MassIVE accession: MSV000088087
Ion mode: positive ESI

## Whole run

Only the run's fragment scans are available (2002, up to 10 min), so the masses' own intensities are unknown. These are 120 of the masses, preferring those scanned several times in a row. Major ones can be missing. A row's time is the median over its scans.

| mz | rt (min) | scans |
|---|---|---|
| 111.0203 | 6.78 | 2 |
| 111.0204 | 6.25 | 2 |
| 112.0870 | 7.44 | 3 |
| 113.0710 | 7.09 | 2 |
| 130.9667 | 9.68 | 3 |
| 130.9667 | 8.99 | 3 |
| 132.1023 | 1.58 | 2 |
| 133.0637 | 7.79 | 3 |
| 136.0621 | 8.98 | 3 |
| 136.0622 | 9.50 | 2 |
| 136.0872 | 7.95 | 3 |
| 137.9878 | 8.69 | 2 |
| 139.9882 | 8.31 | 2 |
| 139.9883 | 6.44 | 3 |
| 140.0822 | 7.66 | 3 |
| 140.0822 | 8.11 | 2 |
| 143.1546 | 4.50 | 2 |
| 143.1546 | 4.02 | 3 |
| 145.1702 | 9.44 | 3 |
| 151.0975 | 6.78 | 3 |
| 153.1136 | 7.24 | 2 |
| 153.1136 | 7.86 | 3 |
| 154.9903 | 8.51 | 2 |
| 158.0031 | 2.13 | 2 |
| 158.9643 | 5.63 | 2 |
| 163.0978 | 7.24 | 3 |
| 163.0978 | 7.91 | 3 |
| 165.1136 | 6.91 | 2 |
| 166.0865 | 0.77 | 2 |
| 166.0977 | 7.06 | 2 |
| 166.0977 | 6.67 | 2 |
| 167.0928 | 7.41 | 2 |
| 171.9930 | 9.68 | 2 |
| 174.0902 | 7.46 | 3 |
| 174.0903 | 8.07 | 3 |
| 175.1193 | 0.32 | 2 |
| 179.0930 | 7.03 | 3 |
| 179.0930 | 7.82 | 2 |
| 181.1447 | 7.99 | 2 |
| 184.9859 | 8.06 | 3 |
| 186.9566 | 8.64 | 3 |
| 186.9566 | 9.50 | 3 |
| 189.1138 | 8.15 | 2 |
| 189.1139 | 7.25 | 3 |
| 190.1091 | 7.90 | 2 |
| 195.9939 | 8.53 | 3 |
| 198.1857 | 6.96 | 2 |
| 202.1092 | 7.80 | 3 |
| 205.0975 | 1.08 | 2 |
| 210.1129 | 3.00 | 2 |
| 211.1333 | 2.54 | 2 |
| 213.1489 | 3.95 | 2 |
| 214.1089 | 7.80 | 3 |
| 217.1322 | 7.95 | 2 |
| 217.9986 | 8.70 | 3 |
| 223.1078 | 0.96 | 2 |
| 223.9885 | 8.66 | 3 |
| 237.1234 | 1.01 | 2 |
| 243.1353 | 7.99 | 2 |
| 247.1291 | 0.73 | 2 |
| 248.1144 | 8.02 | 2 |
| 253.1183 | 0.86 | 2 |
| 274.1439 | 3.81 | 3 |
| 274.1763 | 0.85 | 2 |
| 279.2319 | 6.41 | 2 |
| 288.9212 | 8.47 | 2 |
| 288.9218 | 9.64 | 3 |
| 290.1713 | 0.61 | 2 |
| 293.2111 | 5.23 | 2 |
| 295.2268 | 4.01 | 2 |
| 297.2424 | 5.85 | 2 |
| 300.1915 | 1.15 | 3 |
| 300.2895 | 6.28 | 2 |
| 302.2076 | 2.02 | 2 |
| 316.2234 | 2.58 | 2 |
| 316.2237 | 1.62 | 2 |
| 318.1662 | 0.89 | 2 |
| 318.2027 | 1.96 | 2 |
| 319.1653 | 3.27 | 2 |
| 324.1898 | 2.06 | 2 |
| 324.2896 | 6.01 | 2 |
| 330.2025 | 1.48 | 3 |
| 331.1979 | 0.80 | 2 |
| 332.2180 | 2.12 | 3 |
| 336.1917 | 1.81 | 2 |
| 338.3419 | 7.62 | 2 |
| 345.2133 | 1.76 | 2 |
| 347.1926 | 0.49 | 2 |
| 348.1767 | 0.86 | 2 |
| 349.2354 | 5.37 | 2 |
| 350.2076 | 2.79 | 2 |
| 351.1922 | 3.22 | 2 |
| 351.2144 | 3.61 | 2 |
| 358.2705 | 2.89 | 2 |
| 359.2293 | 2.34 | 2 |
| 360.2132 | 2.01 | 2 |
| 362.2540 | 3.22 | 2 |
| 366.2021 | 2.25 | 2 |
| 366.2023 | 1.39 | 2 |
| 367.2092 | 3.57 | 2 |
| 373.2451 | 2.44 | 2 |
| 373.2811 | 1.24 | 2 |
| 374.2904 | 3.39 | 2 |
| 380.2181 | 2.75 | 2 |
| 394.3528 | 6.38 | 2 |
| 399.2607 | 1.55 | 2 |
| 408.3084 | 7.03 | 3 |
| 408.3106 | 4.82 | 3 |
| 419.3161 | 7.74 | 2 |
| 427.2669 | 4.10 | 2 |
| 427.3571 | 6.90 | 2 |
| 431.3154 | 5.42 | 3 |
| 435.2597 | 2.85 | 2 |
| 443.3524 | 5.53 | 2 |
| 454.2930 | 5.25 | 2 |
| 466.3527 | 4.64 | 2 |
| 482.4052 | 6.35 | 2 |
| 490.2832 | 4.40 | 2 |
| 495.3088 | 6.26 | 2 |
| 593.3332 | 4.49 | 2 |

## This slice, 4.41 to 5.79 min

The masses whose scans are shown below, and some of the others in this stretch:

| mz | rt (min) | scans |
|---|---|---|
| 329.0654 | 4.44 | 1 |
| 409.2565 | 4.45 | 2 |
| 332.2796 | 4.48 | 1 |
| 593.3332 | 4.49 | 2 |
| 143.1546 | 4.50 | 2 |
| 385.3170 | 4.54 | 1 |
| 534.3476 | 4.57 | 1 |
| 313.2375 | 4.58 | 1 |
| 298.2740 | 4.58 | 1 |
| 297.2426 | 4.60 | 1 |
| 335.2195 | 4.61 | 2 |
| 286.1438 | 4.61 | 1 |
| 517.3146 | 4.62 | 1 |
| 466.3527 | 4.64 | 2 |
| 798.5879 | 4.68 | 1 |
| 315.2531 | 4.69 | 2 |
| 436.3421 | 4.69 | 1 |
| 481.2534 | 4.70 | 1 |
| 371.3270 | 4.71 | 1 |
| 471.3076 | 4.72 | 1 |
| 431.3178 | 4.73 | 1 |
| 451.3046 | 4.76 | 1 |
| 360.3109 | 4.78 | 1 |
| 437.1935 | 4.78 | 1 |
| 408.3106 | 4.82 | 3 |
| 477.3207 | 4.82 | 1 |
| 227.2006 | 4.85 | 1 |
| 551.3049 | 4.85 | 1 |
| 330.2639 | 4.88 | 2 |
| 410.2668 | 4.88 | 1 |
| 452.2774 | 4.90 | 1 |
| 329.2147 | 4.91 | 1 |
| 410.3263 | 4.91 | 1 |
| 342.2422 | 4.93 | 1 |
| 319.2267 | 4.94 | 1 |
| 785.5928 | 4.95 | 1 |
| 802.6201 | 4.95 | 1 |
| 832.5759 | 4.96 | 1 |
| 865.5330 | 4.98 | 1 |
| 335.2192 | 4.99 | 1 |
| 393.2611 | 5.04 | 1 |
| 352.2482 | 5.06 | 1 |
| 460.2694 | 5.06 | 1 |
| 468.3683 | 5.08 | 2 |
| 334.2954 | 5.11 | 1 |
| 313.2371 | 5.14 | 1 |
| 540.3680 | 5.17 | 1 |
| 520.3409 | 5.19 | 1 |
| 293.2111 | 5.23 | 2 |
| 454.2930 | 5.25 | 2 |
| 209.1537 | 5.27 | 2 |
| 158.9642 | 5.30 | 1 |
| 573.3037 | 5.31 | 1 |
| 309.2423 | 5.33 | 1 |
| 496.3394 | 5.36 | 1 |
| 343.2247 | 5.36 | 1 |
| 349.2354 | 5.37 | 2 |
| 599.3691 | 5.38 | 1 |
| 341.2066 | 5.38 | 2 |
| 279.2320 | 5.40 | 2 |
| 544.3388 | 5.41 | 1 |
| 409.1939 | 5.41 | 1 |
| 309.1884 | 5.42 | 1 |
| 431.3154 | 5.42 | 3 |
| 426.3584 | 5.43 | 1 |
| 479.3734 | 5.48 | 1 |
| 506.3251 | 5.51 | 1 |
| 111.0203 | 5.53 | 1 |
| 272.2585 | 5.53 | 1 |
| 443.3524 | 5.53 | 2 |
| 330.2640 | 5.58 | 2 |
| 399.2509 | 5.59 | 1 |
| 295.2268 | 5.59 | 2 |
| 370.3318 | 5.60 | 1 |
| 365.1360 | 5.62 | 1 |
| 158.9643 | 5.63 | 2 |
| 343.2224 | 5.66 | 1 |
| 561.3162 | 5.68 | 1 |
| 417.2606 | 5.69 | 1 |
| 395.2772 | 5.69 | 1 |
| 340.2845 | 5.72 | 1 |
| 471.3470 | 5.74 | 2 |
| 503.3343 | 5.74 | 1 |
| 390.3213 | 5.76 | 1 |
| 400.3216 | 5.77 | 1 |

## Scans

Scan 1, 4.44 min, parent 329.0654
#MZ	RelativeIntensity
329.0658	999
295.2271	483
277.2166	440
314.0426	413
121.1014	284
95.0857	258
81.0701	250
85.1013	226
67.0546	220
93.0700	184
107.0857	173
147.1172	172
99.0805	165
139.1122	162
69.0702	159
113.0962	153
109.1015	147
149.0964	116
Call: Tentative composition C17H13O7+. This scan alone may not settle the call.

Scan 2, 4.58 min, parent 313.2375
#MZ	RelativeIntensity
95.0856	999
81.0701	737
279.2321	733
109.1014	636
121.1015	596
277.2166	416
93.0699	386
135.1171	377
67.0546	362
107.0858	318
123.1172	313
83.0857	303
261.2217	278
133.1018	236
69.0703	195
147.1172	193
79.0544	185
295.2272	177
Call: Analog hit: FA 18:2;O | [M+H]+ | delta +15.9949 | +O. (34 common, 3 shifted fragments) Formula C18H32O4, [M+H]+. Most simply an extra oxygen (hydroxylated or oxidized form), position undetermined. Treat the relationship as a lead only.
Peak formulas, by exact mass: m/z 67.0546 C5H7+; m/z 69.0703 C5H9+; m/z 79.0544 C6H7+; m/z 81.0701 C6H9+; m/z 83.0857 C6H11+; m/z 93.0699 C7H9+; m/z 95.0856 C7H11+; m/z 107.0858 C8H11+; m/z 109.1014 C8H13+; m/z 121.1015 C9H13+; m/z 123.1172 C9H15+; m/z 133.1018 C10H13+; m/z 135.1171 C10H15+; m/z 147.1172 C11H15+; m/z 277.2166 C18H29O2+ (2 H2O lost); m/z 295.2272 C18H31O3+ (H2O lost)

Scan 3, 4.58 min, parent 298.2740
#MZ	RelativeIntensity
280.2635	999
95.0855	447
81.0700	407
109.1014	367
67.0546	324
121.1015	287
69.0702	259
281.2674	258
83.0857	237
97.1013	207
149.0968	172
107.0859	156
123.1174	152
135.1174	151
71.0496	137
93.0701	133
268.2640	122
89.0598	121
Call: Composition C18H36NO2+; not identified further.
Peak formulas, by exact mass: m/z 67.0546 C5H7+; m/z 69.0702 C5H9+; m/z 71.0496 C4H7O+; m/z 81.0700 C6H9+; m/z 83.0857 C6H11+; m/z 93.0701 C7H9+; m/z 95.0855 C7H11+; m/z 97.1013 C7H13+; m/z 107.0859 C8H11+; m/z 109.1014 C8H13+; m/z 121.1015 C9H13+; m/z 123.1174 C9H15+; m/z 135.1174 C10H15+; m/z 149.0968 C10H13O+; m/z 268.2640 C17H34NO+ (CH2O lost); m/z 280.2635 C18H34NO+ (H2O lost)

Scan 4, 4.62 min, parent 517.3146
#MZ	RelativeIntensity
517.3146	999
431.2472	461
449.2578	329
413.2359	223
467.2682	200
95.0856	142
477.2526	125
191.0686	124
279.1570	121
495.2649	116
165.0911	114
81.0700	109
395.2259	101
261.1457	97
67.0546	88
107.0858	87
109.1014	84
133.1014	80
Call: Low-mass fragments fit 133.1014 C10H13+, 109.1014 C8H13+, 107.0858 C8H11+, 95.0856 C7H11+, 81.0700 C6H9+, 67.0546 C5H7+. No formula scored well. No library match.

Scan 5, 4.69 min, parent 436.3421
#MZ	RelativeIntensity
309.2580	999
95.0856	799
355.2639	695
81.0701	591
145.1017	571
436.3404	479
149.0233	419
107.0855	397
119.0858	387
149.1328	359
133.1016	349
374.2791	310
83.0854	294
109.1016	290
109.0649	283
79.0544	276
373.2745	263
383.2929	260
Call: Ion C26H46NO4+, likely [M+NH4]+ of C26H42O4; structure open.
Chance of each structure for C26H42O4 [M+NH4]+: CCOC(=O)CCC(C)C1CCC2C3CCC4CC(O)CCC4(C)C3CC(=O)C12C (in silico) 0.20; COC(=O)CCC(C)C1CCC2C3CCC4CC(OC)CCC4(C)C3CC(=O)C12C 0.07; other 0.73
Peak formulas, by exact mass: m/z 79.0544 C6H7+; m/z 81.0701 C6H9+; m/z 83.0854 C6H11+; m/z 95.0856 C7H11+; m/z 107.0855 C8H11+; m/z 109.0649 C7H9O+; m/z 109.1016 C8H13+; m/z 119.0858 C9H11+; m/z 133.1016 C10H13+; m/z 145.1017 C11H13+; m/z 149.0233 C8H5O3+; m/z 149.1328 C11H17+; m/z 309.2580 C23H33+; m/z 355.2639 C24H35O2+; m/z 373.2745 C24H37O3+; m/z 436.3404 C26H46NO4+ precursor

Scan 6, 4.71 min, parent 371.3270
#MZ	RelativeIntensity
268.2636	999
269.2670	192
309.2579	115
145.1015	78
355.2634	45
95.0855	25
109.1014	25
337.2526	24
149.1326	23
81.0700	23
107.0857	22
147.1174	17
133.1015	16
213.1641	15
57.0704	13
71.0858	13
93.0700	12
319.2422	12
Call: Composition C21H43N2O3+; not identified further.
Peak formulas, by exact mass: m/z 145.1015 C11H13+; m/z 268.2636 C17H34NO+

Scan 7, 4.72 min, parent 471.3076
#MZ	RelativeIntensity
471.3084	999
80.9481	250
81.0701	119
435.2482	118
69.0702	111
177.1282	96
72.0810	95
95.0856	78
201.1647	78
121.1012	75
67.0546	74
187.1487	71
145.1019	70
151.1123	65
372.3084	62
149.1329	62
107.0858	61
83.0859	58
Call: Tentative composition C27H44NaO5+. Another ion of the same compound would help confirm this.
Peak formulas, by exact mass: m/z 67.0546 C5H7+; m/z 69.0702 C5H9+; m/z 81.0701 C6H9+; m/z 83.0859 C6H11+; m/z 95.0856 C7H11+; m/z 107.0858 C8H11+; m/z 121.1012 C9H13+; m/z 145.1019 C11H13+; m/z 149.1329 C11H17+; m/z 151.1123 C10H15O+; m/z 177.1282 C12H17O+; m/z 187.1487 C14H19+; m/z 201.1647 C15H21+; m/z 471.3084 C27H44NaO5+ precursor

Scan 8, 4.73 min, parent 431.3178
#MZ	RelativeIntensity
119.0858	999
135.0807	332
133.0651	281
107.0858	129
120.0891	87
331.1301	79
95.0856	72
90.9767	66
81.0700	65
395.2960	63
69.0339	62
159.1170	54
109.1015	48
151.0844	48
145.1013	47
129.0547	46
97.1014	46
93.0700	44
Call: Composition C27H43O4+; not identified further.
Peak formulas, by exact mass: m/z 69.0339 C4H5O+; m/z 81.0700 C6H9+; m/z 93.0700 C7H9+; m/z 95.0856 C7H11+; m/z 97.1014 C7H13+; m/z 107.0858 C8H11+; m/z 109.1015 C8H13+; m/z 119.0858 C9H11+; m/z 129.0547 C6H9O3+; m/z 133.0651 C9H9O+; m/z 135.0807 C9H11O+; m/z 145.1013 C11H13+; m/z 159.1170 C12H15+; m/z 395.2960 C27H39O2+ (2 H2O lost)

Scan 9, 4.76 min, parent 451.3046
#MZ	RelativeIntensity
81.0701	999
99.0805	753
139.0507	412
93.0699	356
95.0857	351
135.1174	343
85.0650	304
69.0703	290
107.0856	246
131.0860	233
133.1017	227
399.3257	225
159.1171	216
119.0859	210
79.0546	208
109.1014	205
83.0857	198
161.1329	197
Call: Composition C26H43O6+; not identified further.
Peak formulas, by exact mass: m/z 69.0703 C5H9+; m/z 79.0546 C6H7+; m/z 81.0701 C6H9+; m/z 83.0857 C6H11+; m/z 85.0650 C5H9O+; m/z 93.0699 C7H9+; m/z 95.0857 C7H11+; m/z 99.0805 C6H11O+; m/z 107.0856 C8H11+; m/z 109.1014 C8H13+; m/z 119.0859 C9H11+; m/z 131.0860 C10H11+; m/z 133.1017 C10H13+; m/z 135.1174 C10H15+; m/z 159.1171 C12H15+; m/z 161.1329 C12H17+

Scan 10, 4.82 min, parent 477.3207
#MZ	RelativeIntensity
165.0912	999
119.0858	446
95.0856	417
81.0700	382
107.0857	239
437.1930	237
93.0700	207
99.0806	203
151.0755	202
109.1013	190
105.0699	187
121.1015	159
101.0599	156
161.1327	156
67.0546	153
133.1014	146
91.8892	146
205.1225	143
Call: Candidate ion formulas, none certain: C28H45O6+ 0.66. Assuming C28H45O6+: peaks explained: 205.1225 C13H17O2+, 165.0912 C10H13O2+, 161.1327 C12H17+, 151.0755 C9H11O2+, 133.1014 C10H13+, 121.1015 C9H13+, 119.0858 C9H11+, 109.1013 C8H13+, 107.0857 C8H11+, 105.0699 C8H9+, 101.0599 C5H9O2+, 99.0806 C6H11O+, 95.0856 C7H11+, 93.0700 C7H9+, 81.0700 C6H9+, 67.0546 C5H7+. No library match.

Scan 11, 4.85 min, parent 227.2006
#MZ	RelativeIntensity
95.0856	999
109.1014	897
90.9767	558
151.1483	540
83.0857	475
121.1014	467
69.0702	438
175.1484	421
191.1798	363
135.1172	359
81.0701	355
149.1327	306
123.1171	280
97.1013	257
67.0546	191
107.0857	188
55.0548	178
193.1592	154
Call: Ion C14H27O2+, likely [M+H]+ of C14H26O2; structure open.
Peak formulas, by exact mass: m/z 55.0548 C4H7+; m/z 67.0546 C5H7+; m/z 69.0702 C5H9+; m/z 81.0701 C6H9+; m/z 83.0857 C6H11+; m/z 95.0856 C7H11+; m/z 97.1013 C7H13+; m/z 107.0857 C8H11+; m/z 109.1014 C8H13+; m/z 121.1014 C9H13+; m/z 123.1171 C9H15+; m/z 149.1327 C11H17+; m/z 151.1483 C11H19+ (C3H8O2 lost); m/z 175.1484 C13H19+; m/z 191.1798 C14H23+ (2 H2O lost); m/z 193.1592 C13H21O+

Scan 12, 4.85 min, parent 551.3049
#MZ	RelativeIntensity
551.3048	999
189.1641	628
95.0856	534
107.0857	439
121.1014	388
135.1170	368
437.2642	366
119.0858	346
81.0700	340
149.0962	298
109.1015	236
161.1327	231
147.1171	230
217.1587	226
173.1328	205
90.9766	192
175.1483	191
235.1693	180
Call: Ion C30H47O7S+, likely [M+H]+ of C30H46O7S; structure open.
Chance of each structure for C30H46O7S [M+H]+: CC1(C(=O)O)CCC2(C)CCC3(C)C(=CC(=O)C4C5(C)CCC(OS(=O)(=O)O)C(C)(C)C5CCC43C)C2C1 (in silico) 0.19; other 0.81
Peak formulas, by exact mass: m/z 81.0700 C6H9+; m/z 95.0856 C7H11+; m/z 107.0857 C8H11+; m/z 109.1015 C8H13+; m/z 119.0858 C9H11+; m/z 121.1014 C9H13+; m/z 135.1170 C10H15+; m/z 147.1171 C11H15+; m/z 149.0962 C10H13O+; m/z 161.1327 C12H17+; m/z 173.1328 C13H17+; m/z 175.1483 C13H19+; m/z 189.1641 C14H21+; m/z 217.1587 C15H21O+; m/z 235.1693 C15H23O2+; m/z 551.3048 C30H47O7S+ precursor

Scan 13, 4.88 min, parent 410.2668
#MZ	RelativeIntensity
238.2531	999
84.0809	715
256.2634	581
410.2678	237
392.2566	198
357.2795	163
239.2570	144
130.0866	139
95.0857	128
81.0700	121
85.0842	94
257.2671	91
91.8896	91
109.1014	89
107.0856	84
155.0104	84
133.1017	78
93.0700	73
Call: Tentative composition C19H41NO6P+.
Peak formulas, by exact mass: m/z 81.0700 C6H9+; m/z 84.0809 C5H10N+; m/z 93.0700 C7H9+; m/z 95.0857 C7H11+; m/z 107.0856 C8H11+; m/z 109.1014 C8H13+; m/z 130.0866 C6H12NO2+; m/z 133.1017 C10H13+; m/z 155.0104 C3H8O5P+; m/z 238.2531 C16H32N+; m/z 256.2634 C16H34NO+; m/z 392.2566 C19H39NO5P+ (H2O lost); m/z 410.2678 C19H41NO6P+ precursor

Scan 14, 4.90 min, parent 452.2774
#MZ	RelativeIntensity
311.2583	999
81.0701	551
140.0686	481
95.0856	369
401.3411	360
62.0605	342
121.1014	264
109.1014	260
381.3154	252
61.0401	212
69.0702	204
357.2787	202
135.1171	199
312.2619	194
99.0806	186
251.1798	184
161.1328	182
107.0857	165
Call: Lipid: LPE 16:1 (C21H42NO7P, [M+H]+). Double-bond position and branching are not determined.
Peak formulas, by exact mass: m/z 62.0605 C2H8NO+; m/z 69.0702 C5H9+; m/z 81.0701 C6H9+; m/z 95.0856 C7H11+; m/z 99.0806 C6H11O+; m/z 107.0857 C8H11+; m/z 109.1014 C8H13+; m/z 121.1014 C9H13+; m/z 135.1171 C10H15+; m/z 161.1328 C12H17+; m/z 311.2583 C19H35O3+

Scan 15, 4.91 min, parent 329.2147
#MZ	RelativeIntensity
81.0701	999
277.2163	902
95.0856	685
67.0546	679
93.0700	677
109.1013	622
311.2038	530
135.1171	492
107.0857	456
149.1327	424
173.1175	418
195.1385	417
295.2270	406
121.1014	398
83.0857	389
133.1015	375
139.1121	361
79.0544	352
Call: Neutral losses: H2O to 311.2038, H2S to 295.2270. Low-mass fragments fit 173.1175 C9H17O3+, 149.1327 C11H17+, 139.1121 C9H15O+, 135.1171 C10H15+, 121.1014 C9H13+, 109.1013 C8H13+, 107.0857 C8H11+, 95.0856 C7H11+, 93.0700 C7H9+, 83.0857 C6H11+, 81.0701 C6H9+, 79.0544 C6H7+, 67.0546 C5H7+. No formula scored well. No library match.

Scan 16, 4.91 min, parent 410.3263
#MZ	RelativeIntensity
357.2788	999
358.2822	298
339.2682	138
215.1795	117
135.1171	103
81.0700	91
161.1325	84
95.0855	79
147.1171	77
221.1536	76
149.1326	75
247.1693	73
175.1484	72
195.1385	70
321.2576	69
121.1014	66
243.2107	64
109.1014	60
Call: Level 2: Deoxycholic acid | C24H40O4 | [M+NH4]+ | CC(CCC(=O)O)C1CCC2C3CCC4CC(O)CCC4(C)C3CC(O)C12C The isomer ChenoDeoxyCholic acid (CC(CCC(=O)O)C1CCC2C3C(O)CC4CC(O)CCC4(C)C3CCC12C) fits about as well.
Peak formulas, by exact mass: m/z 81.0700 C6H9+; m/z 95.0855 C7H11+; m/z 109.1014 C8H13+; m/z 121.1014 C9H13+; m/z 135.1171 C10H15+; m/z 147.1171 C11H15+; m/z 149.1326 C11H17+; m/z 161.1325 C12H17+; m/z 175.1484 C13H19+; m/z 195.1385 C12H19O2+; m/z 215.1795 C16H23+; m/z 221.1536 C14H21O2+; m/z 321.2576 C24H33+; m/z 339.2682 C24H35O+; m/z 357.2788 C24H37O2+ (2 H2O + NH3 lost)

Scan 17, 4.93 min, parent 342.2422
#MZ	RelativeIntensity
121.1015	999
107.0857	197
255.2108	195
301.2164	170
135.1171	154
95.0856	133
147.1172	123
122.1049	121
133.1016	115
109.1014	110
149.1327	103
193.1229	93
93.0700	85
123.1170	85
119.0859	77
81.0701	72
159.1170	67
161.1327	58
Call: Candidate ion formulas, none certain: C22H32NO2+ 0.52. Assuming C22H32NO2+: fragment formulas: 301.2164 C20H29O2+, 255.2108 C19H27+, 193.1229 C12H17O2+, 161.1327 C12H17+, 159.1170 C12H15+, 149.1327 C11H17+, 147.1172 C11H15+, 135.1171 C10H15+, 133.1016 C10H13+, 123.1170 C9H15+, 121.1015 C9H13+, 119.0859 C9H11+, 109.1014 C8H13+, 107.0857 C8H11+, 95.0856 C7H11+, 93.0700 C7H9+, 81.0701 C6H9+. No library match.

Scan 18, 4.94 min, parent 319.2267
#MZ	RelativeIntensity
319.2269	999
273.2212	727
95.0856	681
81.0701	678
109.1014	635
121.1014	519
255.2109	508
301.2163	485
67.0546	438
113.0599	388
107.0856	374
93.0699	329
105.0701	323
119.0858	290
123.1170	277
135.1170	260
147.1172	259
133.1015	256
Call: Composition C20H31O3+; not identified further.
Peak formulas, by exact mass: m/z 67.0546 C5H7+; m/z 81.0701 C6H9+; m/z 93.0699 C7H9+; m/z 95.0856 C7H11+; m/z 105.0701 C8H9+; m/z 107.0856 C8H11+; m/z 109.1014 C8H13+; m/z 113.0599 C6H9O2+; m/z 119.0858 C9H11+; m/z 121.1014 C9H13+; m/z 123.1170 C9H15+; m/z 133.1015 C10H13+; m/z 135.1170 C10H15+; m/z 147.1172 C11H15+; m/z 255.2109 C19H27+ (CH2O2 + H2O lost); m/z 273.2212 C19H29O+ (CH2O2 lost); m/z 301.2163 C20H29O2+ (H2O lost); m/z 319.2269 C20H31O3+ precursor

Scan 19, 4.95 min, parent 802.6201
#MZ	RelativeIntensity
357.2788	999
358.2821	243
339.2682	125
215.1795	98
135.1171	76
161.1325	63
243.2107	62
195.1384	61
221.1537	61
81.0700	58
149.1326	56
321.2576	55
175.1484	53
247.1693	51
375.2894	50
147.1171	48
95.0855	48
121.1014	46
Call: Appears at about the same time as scan 16, and together they fit one molecule, C24H40O4, as [M+NH4]+ there and [2M+NH4]+ here. That would make the ion C48H84NO8+.
Peak formulas, by exact mass: m/z 81.0700 C6H9+; m/z 95.0855 C7H11+; m/z 121.1014 C9H13+; m/z 135.1171 C10H15+; m/z 147.1171 C11H15+; m/z 149.1326 C11H17+; m/z 161.1325 C12H17+; m/z 175.1484 C13H19+; m/z 195.1384 C12H19O2+; m/z 215.1795 C16H23+; m/z 221.1537 C14H21O2+; m/z 243.2107 C18H27+; m/z 247.1693 C16H23O2+; m/z 321.2576 C24H33+; m/z 339.2682 C24H35O+; m/z 357.2788 C24H37O2+; m/z 375.2894 C24H39O3+

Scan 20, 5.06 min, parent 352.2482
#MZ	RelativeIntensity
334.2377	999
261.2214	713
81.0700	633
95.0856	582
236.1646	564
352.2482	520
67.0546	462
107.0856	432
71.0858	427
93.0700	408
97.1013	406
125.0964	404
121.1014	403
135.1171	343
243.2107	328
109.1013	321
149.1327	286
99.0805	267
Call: A weak lead: FA 18:3;O amide of glycine, C20H33NO4, [M+H]+.
Peak formulas, by exact mass: m/z 67.0546 C5H7+; m/z 71.0858 C5H11+; m/z 81.0700 C6H9+; m/z 93.0700 C7H9+; m/z 95.0856 C7H11+; m/z 97.1013 C7H13+; m/z 99.0805 C6H11O+; m/z 107.0856 C8H11+; m/z 109.1013 C8H13+; m/z 121.1014 C9H13+; m/z 125.0964 C8H13O+; m/z 135.1171 C10H15+; m/z 149.1327 C11H17+; m/z 236.1646 C14H22NO2+; m/z 243.2107 C18H27+; m/z 261.2214 C18H29O+ (C2H5NO3 lost); m/z 334.2377 C20H32NO3+ (H2O lost); m/z 352.2482 C20H34NO4+ precursor

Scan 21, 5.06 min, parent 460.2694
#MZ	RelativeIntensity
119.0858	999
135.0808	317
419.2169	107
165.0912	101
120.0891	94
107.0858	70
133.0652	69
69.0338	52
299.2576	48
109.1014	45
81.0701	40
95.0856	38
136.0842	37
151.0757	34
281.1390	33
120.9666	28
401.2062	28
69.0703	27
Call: Level 3: related to the [M+NH4]+ ion of Eplerenone, COC(=O)C1C=C2CC(=O)CCC2(C)C23OC2CC2(C)C(CCC24CCC(=O)O4)C13, with +C2H4 (+28.0313 Da). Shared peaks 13, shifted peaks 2. So [M+NH4]+ of C26H34O6. The scaffold is a hypothesis.
Peak formulas, by exact mass: m/z 69.0338 C4H5O+; m/z 107.0858 C8H11+; m/z 119.0858 C9H11+; m/z 133.0652 C9H9O+; m/z 135.0808 C9H11O+; m/z 281.1390 C15H21O5+

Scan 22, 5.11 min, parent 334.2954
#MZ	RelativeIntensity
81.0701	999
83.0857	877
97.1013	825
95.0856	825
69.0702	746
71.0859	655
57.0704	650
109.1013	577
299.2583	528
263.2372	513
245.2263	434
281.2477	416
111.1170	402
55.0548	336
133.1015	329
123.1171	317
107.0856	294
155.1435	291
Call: Level 3: C18H36O4 | [M+NH4]+ | 9,10-Dihydroxystearic acid or isomer | C(CCCCCC(=O)O)CC(O)C(O)CCCCCCCC Lipid shorthand: FA 18:0;O2. The spectrum does not place double bonds or branches.
Peak formulas, by exact mass: m/z 55.0548 C4H7+; m/z 57.0704 C4H9+; m/z 69.0702 C5H9+; m/z 71.0859 C5H11+; m/z 81.0701 C6H9+; m/z 83.0857 C6H11+; m/z 95.0856 C7H11+; m/z 97.1013 C7H13+; m/z 109.1013 C8H13+; m/z 245.2263 C18H29+; m/z 263.2372 C18H31O+; m/z 281.2477 C18H33O2+ (2 H2O + NH3 lost); m/z 299.2583 C18H35O3+ (H2O + NH3 lost)

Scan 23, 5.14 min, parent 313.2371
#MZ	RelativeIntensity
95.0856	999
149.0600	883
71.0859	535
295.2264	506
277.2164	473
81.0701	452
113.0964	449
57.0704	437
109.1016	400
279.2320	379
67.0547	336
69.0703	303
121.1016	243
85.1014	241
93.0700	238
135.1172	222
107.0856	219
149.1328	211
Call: Likely the lipid FA 18:2;O2 (C18H32O4, [M+H]+).
Peak formulas, by exact mass: m/z 57.0704 C4H9+; m/z 67.0547 C5H7+; m/z 69.0703 C5H9+; m/z 71.0859 C5H11+; m/z 81.0701 C6H9+; m/z 85.1014 C6H13+; m/z 93.0700 C7H9+; m/z 95.0856 C7H11+; m/z 107.0856 C8H11+; m/z 109.1016 C8H13+; m/z 113.0964 C7H13O+; m/z 121.1016 C9H13+; m/z 135.1172 C10H15+; m/z 149.0600 C9H9O2+; m/z 149.1328 C11H17+; m/z 277.2164 C18H29O2+ (2 H2O lost); m/z 295.2264 C18H31O3+ (H2O lost)

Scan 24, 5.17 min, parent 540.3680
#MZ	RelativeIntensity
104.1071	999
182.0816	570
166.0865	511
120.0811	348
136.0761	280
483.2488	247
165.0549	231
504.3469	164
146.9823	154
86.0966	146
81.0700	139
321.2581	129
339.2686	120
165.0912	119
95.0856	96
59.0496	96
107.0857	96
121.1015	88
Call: Level 3: C33H49NO5 | [M+H]+ | Phenylalanine conjugated chenodeoxycholic acid or isomer | CC(CCC(=O)NC(Cc1ccccc1)C(=O)O)C1CCC2C3C(O)CC4CC(O)CCC4(C)C3CCC12C.
Peak formulas, by exact mass: m/z 81.0700 C6H9+; m/z 95.0856 C7H11+; m/z 104.1071 C5H14NO+; m/z 107.0857 C8H11+; m/z 120.0811 C8H10N+; m/z 121.1015 C9H13+; m/z 136.0761 C8H10NO+; m/z 165.0549 C9H9O3+; m/z 165.0912 C10H13O2+; m/z 166.0865 C9H12NO2+; m/z 182.0816 C9H12NO3+; m/z 321.2581 C24H33+; m/z 339.2686 C24H35O+; m/z 504.3469 C33H46NO3+ (2 H2O lost)

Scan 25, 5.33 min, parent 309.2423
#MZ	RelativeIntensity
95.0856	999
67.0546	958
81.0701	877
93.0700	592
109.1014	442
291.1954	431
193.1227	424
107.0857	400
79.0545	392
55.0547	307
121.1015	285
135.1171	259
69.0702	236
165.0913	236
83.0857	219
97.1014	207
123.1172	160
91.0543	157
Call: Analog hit: FA 18:2 | [M+H-H2O]+ | delta +46.0055 | +CH2O2. 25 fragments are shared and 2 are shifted. That gives C19H33O3+. Treat the relationship as a lead only.
Peak formulas, by exact mass: m/z 55.0547 C4H7+; m/z 67.0546 C5H7+; m/z 69.0702 C5H9+; m/z 79.0545 C6H7+; m/z 81.0701 C6H9+; m/z 83.0857 C6H11+; m/z 91.0543 C7H7+; m/z 93.0700 C7H9+; m/z 95.0856 C7H11+; m/z 97.1014 C7H13+; m/z 107.0857 C8H11+; m/z 109.1014 C8H13+; m/z 121.1015 C9H13+; m/z 123.1172 C9H15+; m/z 135.1171 C10H15+; m/z 165.0913 C10H13O2+; m/z 193.1227 C12H17O2+

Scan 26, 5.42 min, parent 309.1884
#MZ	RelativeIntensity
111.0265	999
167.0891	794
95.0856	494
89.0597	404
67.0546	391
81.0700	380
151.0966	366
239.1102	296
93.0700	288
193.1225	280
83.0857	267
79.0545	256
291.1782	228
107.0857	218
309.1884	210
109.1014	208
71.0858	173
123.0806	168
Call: Tentative composition C18H29O2S+.
Peak formulas, by exact mass: m/z 67.0546 C5H7+; m/z 71.0858 C5H11+; m/z 79.0545 C6H7+; m/z 81.0700 C6H9+; m/z 83.0857 C6H11+; m/z 93.0700 C7H9+; m/z 95.0856 C7H11+; m/z 107.0857 C8H11+; m/z 109.1014 C8H13+; m/z 111.0265 C6H7S+; m/z 123.0806 C8H11O+; m/z 167.0891 C10H15S+; m/z 193.1225 C12H17O2+; m/z 239.1102 C13H19O2S+ (C5H10 lost); m/z 291.1782 C18H27OS+ (H2O lost); m/z 309.1884 C18H29O2S+ precursor

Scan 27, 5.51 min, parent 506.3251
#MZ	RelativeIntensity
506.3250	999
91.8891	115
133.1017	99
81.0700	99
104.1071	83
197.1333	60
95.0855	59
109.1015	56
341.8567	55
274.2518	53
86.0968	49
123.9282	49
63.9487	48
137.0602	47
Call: Ion C30H45NNaO4+, likely [M+Na]+ of C30H45NO4; structure open. Another ion of the same compound would help confirm this.
Peak formulas, by exact mass: m/z 81.0700 C6H9+; m/z 86.0968 C5H12N+; m/z 95.0855 C7H11+; m/z 104.1071 C5H14NO+; m/z 109.1015 C8H13+; m/z 133.1017 C10H13+; m/z 137.0602 C8H9O2+; m/z 197.1333 C15H17+; m/z 274.2518 C17H33NNa+; m/z 506.3250 C30H45NNaO4+ precursor

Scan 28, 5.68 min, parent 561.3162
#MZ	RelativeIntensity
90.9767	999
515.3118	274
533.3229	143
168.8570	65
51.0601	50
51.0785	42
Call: Neutral losses: CO to 533.3229, CH2O2 to 515.3118. Candidate ion formulas, none certain: C32H50O4PS+ 0.15. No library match.

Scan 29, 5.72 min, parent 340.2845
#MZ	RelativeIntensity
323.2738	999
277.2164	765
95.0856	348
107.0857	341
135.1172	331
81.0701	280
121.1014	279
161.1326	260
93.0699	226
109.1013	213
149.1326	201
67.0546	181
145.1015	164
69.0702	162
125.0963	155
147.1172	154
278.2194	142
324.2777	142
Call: Composition C20H38NO3+; not identified further.
Peak formulas, by exact mass: m/z 67.0546 C5H7+; m/z 69.0702 C5H9+; m/z 81.0701 C6H9+; m/z 93.0699 C7H9+; m/z 95.0856 C7H11+; m/z 107.0857 C8H11+; m/z 109.1013 C8H13+; m/z 121.1014 C9H13+; m/z 125.0963 C8H13O+; m/z 135.1172 C10H15+; m/z 145.1015 C11H13+; m/z 147.1172 C11H15+; m/z 149.1326 C11H17+; m/z 161.1326 C12H17+; m/z 277.2164 C18H29O2+

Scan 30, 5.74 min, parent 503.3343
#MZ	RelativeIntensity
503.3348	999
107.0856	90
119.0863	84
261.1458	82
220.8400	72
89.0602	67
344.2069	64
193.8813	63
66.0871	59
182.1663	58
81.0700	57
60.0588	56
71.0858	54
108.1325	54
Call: Tentative composition C28H48NaO6+. This scan alone may not settle the call.
Peak formulas, by exact mass: m/z 71.0858 C5H11+; m/z 81.0700 C6H9+; m/z 107.0856 C8H11+; m/z 119.0863 C9H11+; m/z 261.1458 C14H22NaO3+; m/z 503.3348 C28H48NaO6+ precursor

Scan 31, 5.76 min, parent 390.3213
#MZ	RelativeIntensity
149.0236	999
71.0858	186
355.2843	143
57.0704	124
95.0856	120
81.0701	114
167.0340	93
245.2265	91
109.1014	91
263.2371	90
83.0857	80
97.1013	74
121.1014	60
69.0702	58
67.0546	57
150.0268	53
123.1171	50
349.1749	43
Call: Composition C21H44NO5+; not identified further. This scan alone may not settle the call.

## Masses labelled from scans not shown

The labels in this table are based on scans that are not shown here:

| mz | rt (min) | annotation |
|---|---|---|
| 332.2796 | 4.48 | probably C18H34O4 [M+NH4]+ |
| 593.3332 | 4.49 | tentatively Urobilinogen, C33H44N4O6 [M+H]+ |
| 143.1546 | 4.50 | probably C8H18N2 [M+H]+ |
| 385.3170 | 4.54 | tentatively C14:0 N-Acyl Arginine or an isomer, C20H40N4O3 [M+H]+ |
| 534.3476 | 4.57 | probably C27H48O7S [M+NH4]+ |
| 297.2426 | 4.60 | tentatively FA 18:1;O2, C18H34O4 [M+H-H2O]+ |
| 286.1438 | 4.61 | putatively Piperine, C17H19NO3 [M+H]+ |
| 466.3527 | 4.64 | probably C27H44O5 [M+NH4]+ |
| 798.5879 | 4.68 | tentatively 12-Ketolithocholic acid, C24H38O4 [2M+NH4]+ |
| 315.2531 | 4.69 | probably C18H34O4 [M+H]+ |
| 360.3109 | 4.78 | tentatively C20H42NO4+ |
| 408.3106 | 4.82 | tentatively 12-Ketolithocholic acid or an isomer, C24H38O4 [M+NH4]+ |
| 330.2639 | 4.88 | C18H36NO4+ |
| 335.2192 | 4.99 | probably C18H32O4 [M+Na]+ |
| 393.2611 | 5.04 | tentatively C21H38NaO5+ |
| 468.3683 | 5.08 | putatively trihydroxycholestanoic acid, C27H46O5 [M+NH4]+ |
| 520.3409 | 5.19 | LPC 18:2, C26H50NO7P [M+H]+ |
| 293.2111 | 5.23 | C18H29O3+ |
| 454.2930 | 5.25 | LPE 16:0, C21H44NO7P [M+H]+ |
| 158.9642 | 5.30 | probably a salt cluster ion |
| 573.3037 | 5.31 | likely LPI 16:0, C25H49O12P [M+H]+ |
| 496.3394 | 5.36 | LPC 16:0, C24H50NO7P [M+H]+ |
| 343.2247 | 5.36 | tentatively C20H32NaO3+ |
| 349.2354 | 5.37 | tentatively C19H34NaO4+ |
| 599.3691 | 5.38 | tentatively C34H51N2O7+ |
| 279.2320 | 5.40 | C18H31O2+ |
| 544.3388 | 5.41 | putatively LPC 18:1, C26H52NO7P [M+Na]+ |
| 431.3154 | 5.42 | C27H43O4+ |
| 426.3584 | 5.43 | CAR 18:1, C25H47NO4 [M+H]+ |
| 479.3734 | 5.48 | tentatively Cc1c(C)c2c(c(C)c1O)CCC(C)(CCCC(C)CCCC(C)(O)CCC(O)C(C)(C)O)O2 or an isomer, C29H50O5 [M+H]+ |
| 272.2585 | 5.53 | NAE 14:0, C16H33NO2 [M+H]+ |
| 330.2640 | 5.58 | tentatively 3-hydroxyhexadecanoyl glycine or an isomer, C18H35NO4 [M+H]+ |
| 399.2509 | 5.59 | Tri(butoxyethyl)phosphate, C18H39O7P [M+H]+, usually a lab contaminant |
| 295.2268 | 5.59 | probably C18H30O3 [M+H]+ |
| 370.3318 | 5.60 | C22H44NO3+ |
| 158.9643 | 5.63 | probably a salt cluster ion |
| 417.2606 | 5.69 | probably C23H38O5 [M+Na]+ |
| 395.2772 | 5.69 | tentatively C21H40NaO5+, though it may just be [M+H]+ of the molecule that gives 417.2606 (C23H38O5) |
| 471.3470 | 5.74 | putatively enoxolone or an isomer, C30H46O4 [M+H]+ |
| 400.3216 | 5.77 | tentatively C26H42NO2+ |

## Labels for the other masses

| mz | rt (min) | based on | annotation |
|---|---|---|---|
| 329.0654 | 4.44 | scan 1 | tentatively C17H13O7+ |
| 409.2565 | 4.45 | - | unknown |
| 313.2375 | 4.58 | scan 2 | probably C18H32O4 [M+H]+ |
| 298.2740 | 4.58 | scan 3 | C18H36NO2+ |
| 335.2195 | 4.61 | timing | probably [M+Na]+ of the molecule that gives 313.2375 (C18H32O4) |
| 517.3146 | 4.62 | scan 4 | unknown |
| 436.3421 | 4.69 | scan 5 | probably C26H42O4 [M+NH4]+ |
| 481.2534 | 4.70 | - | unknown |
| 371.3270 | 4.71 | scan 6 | C21H43N2O3+ |
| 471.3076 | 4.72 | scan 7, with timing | probably [M+Na]+ of the molecule that gives 466.3527 (C27H44O5) |
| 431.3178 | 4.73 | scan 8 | C27H43O4+ |
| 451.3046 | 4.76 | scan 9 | C26H43O6+ |
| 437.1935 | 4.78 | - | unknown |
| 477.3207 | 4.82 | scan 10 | unknown |
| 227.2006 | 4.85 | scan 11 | probably C14H26O2 [M+H]+ |
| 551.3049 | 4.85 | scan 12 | probably C30H46O7S [M+H]+ |
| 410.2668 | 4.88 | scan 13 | tentatively C19H41NO6P+ |
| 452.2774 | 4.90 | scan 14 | LPE 16:1, C21H42NO7P [M+H]+ |
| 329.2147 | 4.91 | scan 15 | unknown |
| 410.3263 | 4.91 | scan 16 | putatively Deoxycholic acid or an isomer, C24H40O4 [M+NH4]+ |
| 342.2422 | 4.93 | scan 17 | unknown |
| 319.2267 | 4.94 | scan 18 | C20H31O3+ |
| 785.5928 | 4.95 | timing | probably [2M+H]+ of the molecule that gives 410.3263 (putatively Deoxycholic acid or an isomer) |
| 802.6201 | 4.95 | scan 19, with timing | probably [2M+NH4]+ of the molecule that gives 410.3263 (putatively Deoxycholic acid or an isomer) |
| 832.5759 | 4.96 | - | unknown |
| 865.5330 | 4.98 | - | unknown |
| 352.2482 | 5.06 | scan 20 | tentatively FA 18:3;O amide of glycine, C20H33NO4 [M+H]+ |
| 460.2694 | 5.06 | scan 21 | probably C26H34O6 [M+NH4]+ |
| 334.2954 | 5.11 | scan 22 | tentatively 9,10-Dihydroxystearic acid or an isomer, C18H36O4 [M+NH4]+ |
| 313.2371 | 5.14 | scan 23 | likely FA 18:2;O2, C18H32O4 [M+H]+ |
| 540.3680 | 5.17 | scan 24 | tentatively Phenylalanine conjugated chenodeoxycholic acid or an isomer, C33H49NO5 [M+H]+ |
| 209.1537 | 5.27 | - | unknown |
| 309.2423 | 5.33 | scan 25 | C19H33O3+ |
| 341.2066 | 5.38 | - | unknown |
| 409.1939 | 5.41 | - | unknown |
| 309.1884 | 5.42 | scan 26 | tentatively C18H29O2S+ |
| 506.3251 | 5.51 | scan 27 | probably C30H45NO4 [M+Na]+ |
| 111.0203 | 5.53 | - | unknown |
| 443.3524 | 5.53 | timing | probably [M+H-2H2O]+ of the molecule that gives 479.3734 (C29H50O5) |
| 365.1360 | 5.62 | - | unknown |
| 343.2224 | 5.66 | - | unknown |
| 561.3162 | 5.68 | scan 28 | unknown |
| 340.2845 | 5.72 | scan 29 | C20H38NO3+ |
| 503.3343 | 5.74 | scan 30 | tentatively C28H48NaO6+ |
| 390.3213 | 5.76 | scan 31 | probably C21H44NO5+ |

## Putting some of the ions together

- At 4.58 min, 2 masses probably come from one molecule, C18H32O4: 313.2375 [M+H]+ and 335.2195 [M+Na]+.
- At 4.64 min, 2 masses probably come from one molecule, C27H44O5: 466.3527 [M+NH4]+ and 471.3076 [M+Na]+.
- At 4.91 min, 3 masses probably come from one molecule, putatively Deoxycholic acid or an isomer (C24H40O4): 410.3263 [M+NH4]+, 785.5928 [2M+H]+ and 802.6201 [2M+NH4]+.
- At 5.48 min, 2 masses probably come from one molecule, tentatively Cc1c(C)c2c(c(C)c1O)CCC(C)(CCCC(C)CCCC(C)(O)CCC(O)C(C)(C)O)O2 or an isomer (C29H50O5): 479.3734 [M+H]+ and 443.3524 [M+H-2H2O]+.